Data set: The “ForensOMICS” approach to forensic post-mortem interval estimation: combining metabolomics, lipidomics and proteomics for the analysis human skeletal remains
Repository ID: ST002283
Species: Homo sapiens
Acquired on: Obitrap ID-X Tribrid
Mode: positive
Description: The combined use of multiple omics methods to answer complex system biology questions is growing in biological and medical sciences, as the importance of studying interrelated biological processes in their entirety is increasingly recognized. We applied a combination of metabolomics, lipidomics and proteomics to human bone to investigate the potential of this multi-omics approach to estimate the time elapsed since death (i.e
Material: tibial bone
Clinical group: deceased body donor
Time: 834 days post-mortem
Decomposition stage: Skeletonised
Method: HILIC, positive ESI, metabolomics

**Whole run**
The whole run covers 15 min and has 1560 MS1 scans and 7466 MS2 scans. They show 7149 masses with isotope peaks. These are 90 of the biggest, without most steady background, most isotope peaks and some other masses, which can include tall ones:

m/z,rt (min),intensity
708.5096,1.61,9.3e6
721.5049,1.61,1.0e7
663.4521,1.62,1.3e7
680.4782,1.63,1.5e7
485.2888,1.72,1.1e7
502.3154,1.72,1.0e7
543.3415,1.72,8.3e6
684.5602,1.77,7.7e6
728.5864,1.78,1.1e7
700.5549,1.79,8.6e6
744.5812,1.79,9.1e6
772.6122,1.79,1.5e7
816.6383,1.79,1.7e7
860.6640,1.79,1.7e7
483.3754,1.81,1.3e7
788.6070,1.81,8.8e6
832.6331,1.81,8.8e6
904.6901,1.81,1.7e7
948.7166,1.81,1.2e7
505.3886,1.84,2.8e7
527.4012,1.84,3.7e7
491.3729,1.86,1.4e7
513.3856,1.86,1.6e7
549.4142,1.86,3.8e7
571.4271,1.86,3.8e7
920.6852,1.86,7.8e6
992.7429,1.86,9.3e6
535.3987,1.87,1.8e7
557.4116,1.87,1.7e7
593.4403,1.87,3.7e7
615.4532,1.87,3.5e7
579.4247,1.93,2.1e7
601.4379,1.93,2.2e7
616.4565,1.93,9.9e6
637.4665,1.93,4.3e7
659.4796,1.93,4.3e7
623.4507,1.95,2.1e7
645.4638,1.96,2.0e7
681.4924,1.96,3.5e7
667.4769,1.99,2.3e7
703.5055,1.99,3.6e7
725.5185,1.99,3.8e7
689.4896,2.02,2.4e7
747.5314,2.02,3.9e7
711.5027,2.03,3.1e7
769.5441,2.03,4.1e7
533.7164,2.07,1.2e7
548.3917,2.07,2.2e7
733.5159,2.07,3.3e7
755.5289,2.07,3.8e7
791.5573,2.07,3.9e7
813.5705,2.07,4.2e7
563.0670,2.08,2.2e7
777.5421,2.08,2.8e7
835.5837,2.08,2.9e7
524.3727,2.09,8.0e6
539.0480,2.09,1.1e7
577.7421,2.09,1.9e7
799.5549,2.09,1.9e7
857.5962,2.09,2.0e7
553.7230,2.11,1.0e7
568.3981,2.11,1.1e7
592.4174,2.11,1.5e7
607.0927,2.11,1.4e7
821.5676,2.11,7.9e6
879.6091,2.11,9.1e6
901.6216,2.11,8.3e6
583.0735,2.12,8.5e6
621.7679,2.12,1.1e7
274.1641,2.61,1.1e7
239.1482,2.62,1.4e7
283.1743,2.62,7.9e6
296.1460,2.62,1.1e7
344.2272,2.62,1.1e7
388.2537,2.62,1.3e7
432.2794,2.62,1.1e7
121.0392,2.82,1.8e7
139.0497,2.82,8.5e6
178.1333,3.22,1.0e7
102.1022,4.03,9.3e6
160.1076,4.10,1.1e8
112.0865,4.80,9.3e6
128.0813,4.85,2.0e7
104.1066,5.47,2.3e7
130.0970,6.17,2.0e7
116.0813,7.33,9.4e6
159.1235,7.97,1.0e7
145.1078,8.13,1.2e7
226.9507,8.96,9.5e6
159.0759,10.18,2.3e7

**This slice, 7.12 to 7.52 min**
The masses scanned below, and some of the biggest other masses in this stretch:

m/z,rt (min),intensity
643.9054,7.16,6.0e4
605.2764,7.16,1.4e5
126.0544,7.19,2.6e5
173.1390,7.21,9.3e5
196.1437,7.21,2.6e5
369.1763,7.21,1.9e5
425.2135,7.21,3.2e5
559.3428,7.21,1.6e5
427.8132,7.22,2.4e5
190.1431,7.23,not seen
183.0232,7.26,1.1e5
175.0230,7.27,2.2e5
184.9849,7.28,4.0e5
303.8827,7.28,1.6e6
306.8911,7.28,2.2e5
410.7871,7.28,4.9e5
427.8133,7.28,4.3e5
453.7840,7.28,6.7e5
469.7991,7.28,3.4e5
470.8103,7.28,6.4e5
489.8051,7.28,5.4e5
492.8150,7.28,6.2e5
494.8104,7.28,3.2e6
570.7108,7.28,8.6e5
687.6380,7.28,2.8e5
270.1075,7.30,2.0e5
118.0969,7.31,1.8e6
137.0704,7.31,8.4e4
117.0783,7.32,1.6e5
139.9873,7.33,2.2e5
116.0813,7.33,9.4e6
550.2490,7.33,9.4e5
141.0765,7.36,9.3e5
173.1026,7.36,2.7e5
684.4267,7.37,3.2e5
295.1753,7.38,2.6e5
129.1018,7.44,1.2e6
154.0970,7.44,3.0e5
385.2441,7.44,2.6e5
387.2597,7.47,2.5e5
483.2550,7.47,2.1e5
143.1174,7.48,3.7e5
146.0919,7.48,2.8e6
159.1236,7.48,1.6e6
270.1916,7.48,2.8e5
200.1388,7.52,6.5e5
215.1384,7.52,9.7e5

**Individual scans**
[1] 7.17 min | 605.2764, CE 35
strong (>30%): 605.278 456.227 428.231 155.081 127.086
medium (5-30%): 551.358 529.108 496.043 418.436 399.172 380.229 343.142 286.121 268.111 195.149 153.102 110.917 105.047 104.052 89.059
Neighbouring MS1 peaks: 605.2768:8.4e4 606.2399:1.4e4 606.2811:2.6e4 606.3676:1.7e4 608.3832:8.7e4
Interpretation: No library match. No formula scored well.

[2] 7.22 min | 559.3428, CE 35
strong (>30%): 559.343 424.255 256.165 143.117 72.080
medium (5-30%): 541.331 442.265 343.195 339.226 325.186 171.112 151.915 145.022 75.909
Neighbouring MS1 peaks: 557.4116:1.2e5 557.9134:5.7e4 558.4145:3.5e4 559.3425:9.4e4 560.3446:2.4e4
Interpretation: C25H47N6O8+; most likely C25H46N6O8 as [M+H]+. No structure assigned. (p = 0.85).
Peak assignments:
- 72.080 C4H10N+
- 143.117 C7H15N2O+
- 171.112 C8H15N2O2+
- 256.165 C12H22N3O3+
- 325.186 C15H25N4O4+
- 339.226 C18H31N2O4+
- 343.195 C15H27N4O5+
- 442.265 C20H36N5O6+
- 541.331 C25H45N6O7+
- 559.343 C25H47N6O8+ precursor

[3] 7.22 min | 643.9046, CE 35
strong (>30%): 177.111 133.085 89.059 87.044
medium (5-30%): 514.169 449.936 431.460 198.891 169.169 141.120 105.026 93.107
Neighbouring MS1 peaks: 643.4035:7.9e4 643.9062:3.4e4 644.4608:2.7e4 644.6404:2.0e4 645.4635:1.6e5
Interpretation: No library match. No formula scored well. The spectrum may be mixed.

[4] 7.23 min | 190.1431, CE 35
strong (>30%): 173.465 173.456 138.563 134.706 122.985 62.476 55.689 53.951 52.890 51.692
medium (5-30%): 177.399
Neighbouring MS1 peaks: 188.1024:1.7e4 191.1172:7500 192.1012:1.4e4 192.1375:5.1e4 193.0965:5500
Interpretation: The ion is C9H20NO3+. This scan alone may not settle the call. Some main peaks are unassigned, so the spectrum may be mixed.

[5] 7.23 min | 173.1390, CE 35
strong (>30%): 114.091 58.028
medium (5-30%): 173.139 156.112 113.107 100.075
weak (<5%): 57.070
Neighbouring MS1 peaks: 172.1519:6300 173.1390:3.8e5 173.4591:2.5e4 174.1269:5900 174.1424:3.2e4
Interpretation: C7H17N4O+; most likely C7H16N4O as [M+H]+. No structure assigned. (p = 0.99).
Chance of each structure for C7H16N4O [M+H]+:
- 5-(diaminomethylideneamino)-N-methylpentanamide, CNC(=O)CCCCN=C(N)N: 43%
- not listed: 57%
Peak assignments:
- 57.070 C4H9+
- 58.028 C2H4NO+
- 100.075 C5H10NO+
- 113.107 C6H13N2+
- 114.091 C6H12NO+
- 156.112 C7H14N3O+
- 173.139 C7H17N4O+ precursor

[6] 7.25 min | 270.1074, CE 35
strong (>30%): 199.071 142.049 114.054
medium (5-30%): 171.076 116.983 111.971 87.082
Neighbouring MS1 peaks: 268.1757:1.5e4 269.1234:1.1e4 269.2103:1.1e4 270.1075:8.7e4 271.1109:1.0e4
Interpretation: The ion is C11H16N3O5+. (p = 0.98).
Peak assignments:
- 114.054 C5H8NO2+
- 142.049 C6H8NO3+
- 171.076 C7H11N2O3+
- 199.071 C8H11N2O4+

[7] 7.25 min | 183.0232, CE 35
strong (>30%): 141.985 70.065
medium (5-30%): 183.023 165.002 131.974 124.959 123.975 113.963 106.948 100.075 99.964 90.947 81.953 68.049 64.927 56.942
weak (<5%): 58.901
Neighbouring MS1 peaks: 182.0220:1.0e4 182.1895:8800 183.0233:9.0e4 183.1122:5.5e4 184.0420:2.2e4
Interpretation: Likely inorganic or metal-containing ion. (p = 0.80)

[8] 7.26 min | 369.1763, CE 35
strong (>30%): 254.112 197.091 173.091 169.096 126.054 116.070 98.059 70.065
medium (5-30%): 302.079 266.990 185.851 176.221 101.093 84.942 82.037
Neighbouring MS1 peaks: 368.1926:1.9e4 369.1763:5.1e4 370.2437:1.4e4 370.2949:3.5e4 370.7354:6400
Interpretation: C16H25N4O6+; most likely C16H24N4O6 as [M+H]+. No structure assigned. (p = 0.93).
Chance of each structure for C16H24N4O6 [M+H]+:
- CC(NC(=O)C1CCCN1C=O)C(=O)NCC(=O)N1CCCC1C(=O)O (in silico): 22%
- not listed: 78%
Peak assignments:
- 70.065 C4H8N+
- 98.059 C5H8NO+
- 116.070 C5H10NO2+
- 126.054 C6H8NO2+
- 169.096 C8H13N2O2+
- 173.091 C7H13N2O3+
- 197.091 C9H13N2O3+
- 254.112 C11H16N3O4+

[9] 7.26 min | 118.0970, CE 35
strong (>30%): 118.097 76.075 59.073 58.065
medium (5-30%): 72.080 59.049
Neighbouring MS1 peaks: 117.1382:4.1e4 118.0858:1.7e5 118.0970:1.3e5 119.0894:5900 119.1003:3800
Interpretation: C4H12N3O+; most likely C4H11N3O as [M+H]+. No structure assigned. (p = 0.99).
Chance of each structure for C4H11N3O [M+H]+:
- 2-(3-hydroxypropyl)guanidine, N=C(N)NCCCO: 44%
- not listed: 56%
Peak assignments:
- 58.065 C3H8N+
- 59.049 C3H7O+
- 76.075 C3H10NO+
- 118.097 C4H12N3O+ precursor

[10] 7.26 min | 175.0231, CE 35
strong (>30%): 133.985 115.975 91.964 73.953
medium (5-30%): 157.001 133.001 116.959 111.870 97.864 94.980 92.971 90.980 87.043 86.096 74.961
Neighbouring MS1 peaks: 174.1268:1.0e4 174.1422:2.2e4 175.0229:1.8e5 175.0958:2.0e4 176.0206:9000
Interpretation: Likely inorganic or metal-containing ion. (p = 0.80)

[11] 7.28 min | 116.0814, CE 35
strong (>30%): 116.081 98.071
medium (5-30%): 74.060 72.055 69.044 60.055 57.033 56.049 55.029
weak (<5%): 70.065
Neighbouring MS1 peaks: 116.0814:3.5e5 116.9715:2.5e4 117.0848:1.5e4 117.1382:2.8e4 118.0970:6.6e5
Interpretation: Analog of 3-Guanidinopropionic acid (N=C(N)NCCC(=O)O); mass difference -15.9949, -O. 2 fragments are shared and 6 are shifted. Formula C4H9N3O, [M+H]+. Treat the relationship as a lead only.
Peak assignments:
- 56.049 C3H6N+
- 57.033 C3H5O+
- 74.060 C3H8NO+
- 98.071 C4H8N3+
- 116.081 C4H10N3O+ precursor

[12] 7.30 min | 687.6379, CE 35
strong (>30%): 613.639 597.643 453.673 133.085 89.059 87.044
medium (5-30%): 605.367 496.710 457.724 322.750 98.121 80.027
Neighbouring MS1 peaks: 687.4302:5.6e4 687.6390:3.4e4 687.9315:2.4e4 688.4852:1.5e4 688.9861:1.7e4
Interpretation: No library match. No formula scored well. The spectrum may be mixed.

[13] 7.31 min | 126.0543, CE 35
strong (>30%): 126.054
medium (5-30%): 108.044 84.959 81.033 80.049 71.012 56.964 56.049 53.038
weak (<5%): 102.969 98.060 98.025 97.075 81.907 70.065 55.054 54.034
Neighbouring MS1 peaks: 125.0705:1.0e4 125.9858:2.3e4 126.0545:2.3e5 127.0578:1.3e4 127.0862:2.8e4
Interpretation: The ion is C6H8NO2+. (p = 0.98).
Peak assignments:
- 53.038 C4H5+
- 54.034 C3H4N+
- 55.054 C4H7+
- 56.049 C3H6N+
- 70.065 C4H8N+
- 71.012 C3H3O2+
- 80.049 C5H6N+
- 81.033 C5H5O+
- 98.060 C5H8NO+
- 108.044 C6H6NO+
- 126.054 C6H8NO2+ precursor

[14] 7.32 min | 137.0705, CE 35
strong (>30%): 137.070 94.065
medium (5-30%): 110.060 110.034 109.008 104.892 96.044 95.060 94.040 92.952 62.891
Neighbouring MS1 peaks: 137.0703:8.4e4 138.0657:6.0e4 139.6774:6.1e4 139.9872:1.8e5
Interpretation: The ion is C7H9N2O+. (p = 1.00).
Peak assignments:
- 94.065 C6H8N+
- 95.060 C5H7N2+
- 96.044 C5H6NO+
- 110.060 C6H8NO+
- 137.070 C7H9N2O+ precursor

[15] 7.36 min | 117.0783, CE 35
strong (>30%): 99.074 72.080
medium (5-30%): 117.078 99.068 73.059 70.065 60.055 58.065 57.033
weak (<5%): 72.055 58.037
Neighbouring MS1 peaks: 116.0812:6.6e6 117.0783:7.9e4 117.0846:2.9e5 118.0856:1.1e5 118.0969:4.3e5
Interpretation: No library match. No formula scored well. The spectrum may be mixed.

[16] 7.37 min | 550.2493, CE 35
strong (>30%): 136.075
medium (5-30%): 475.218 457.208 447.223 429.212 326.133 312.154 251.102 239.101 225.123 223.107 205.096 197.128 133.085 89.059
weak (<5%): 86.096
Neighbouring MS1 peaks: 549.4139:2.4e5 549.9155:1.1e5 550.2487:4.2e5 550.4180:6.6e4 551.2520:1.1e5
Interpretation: C25H36N5O9+; most likely C25H35N5O9 as [M+H]+. No structure assigned. (p = 0.97).
Chance of each structure for C25H35N5O9 [M+H]+:
- CC(C)CC(NC(=O)C1CCC(=O)N1)C(=O)NC(CO)C(=O)NC(Cc1ccc(O)cc1)C(=O)NCC(=O)O (in silico): 12%
- CCC(C)C(NC(=O)C1CCC(=O)N1)C(=O)NC(CO)C(=O)NC(Cc1ccc(O)cc1)C(=O)NCC(=O)O (in silico): 4%
- not listed: 84%
Peak assignments:
- 86.096 C5H12N+
- 89.059 C4H9O2+
- 133.085 C6H13O3+
- 136.075 C8H10NO+
- 197.128 C10H17N2O2+
- 205.096 C11H13N2O2+
- 223.107 C11H15N2O3+
- 225.123 C11H17N2O3+
- 239.101 C11H15N2O4+
- 251.102 C12H15N2O4+
- 312.154 C14H22N3O5+
- 326.133 C14H20N3O6+

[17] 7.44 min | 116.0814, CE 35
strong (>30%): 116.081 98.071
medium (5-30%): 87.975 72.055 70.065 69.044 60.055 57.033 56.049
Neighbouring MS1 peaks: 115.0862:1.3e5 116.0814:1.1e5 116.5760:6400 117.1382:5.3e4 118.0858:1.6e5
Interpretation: C4H10N3O+; most likely C4H9N3O as [M+H]+. No structure assigned. (p = 0.72).
Chance of each structure for C4H9N3O [M+H]+:
- 2-amino-1,4,5,6-tetrahydropyrimidin-6-ol, NC1=NCCC(O)N1: 34%
- 2-(3-oxopropyl)guanidine, NC(N)=NCCC=O: 4%
- not listed: 62%
Peak assignments:
- 56.049 C3H6N+
- 57.033 C3H5O+
- 69.044 C3H5N2+
- 98.071 C4H8N3+
- 116.081 C4H10N3O+ precursor

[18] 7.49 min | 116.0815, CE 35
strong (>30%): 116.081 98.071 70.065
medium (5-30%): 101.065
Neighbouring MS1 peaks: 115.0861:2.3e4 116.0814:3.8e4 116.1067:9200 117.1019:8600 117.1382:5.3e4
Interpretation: C4H10N3O+; most likely C4H9N3O as [M+H]+. No structure assigned. (p = 0.92).
Peak assignments:
- 98.071 C4H8N3+
- 116.081 C4H10N3O+ precursor

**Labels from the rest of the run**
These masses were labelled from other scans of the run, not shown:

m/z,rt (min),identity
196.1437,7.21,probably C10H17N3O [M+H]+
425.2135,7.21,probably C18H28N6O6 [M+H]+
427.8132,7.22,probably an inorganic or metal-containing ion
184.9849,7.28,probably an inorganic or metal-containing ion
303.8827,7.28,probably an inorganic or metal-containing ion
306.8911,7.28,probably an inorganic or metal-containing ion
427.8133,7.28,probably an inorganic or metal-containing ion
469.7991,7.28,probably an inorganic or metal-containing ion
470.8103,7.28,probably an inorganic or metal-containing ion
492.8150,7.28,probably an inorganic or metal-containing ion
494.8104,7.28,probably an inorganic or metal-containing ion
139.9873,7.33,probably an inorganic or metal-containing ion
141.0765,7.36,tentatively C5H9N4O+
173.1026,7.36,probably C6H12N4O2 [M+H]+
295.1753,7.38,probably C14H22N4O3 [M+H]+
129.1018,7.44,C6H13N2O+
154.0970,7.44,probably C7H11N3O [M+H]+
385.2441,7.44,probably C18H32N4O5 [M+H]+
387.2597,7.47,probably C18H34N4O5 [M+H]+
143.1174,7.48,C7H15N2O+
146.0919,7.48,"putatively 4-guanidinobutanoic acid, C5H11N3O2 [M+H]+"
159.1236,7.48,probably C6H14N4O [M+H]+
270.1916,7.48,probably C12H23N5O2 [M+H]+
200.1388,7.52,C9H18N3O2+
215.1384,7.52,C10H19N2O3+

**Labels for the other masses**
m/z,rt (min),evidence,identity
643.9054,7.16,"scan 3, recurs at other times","unassigned (perhaps background, or a peak's tail)"
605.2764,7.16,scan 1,unassigned
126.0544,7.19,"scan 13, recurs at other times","C6H8NO2+ (perhaps background, or a peak's tail)"
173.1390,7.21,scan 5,probably C7H16N4O [M+H]+
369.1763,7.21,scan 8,probably C16H24N4O6 [M+H]+
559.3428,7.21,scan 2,probably C25H46N6O8 [M+H]+
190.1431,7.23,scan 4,"probably C9H20NO3+ (the spectrum may be mixed) (not in the survey scan, so doubtful)"
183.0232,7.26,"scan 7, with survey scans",probably an isotope peak of 181.0251
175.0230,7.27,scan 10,probably an inorganic or metal-containing ion
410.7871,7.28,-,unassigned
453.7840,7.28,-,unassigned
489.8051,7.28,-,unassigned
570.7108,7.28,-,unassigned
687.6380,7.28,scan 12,unassigned
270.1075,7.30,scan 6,C11H16N3O5+
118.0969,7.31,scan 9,probably C4H11N3O [M+H]+
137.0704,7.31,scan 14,C7H9N2O+
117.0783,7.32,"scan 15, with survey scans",probably an isotope peak of 116.0813
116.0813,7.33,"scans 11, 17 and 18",probably C4H9N3O [M+H]+
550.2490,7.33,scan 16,probably C25H35N5O9 [M+H]+
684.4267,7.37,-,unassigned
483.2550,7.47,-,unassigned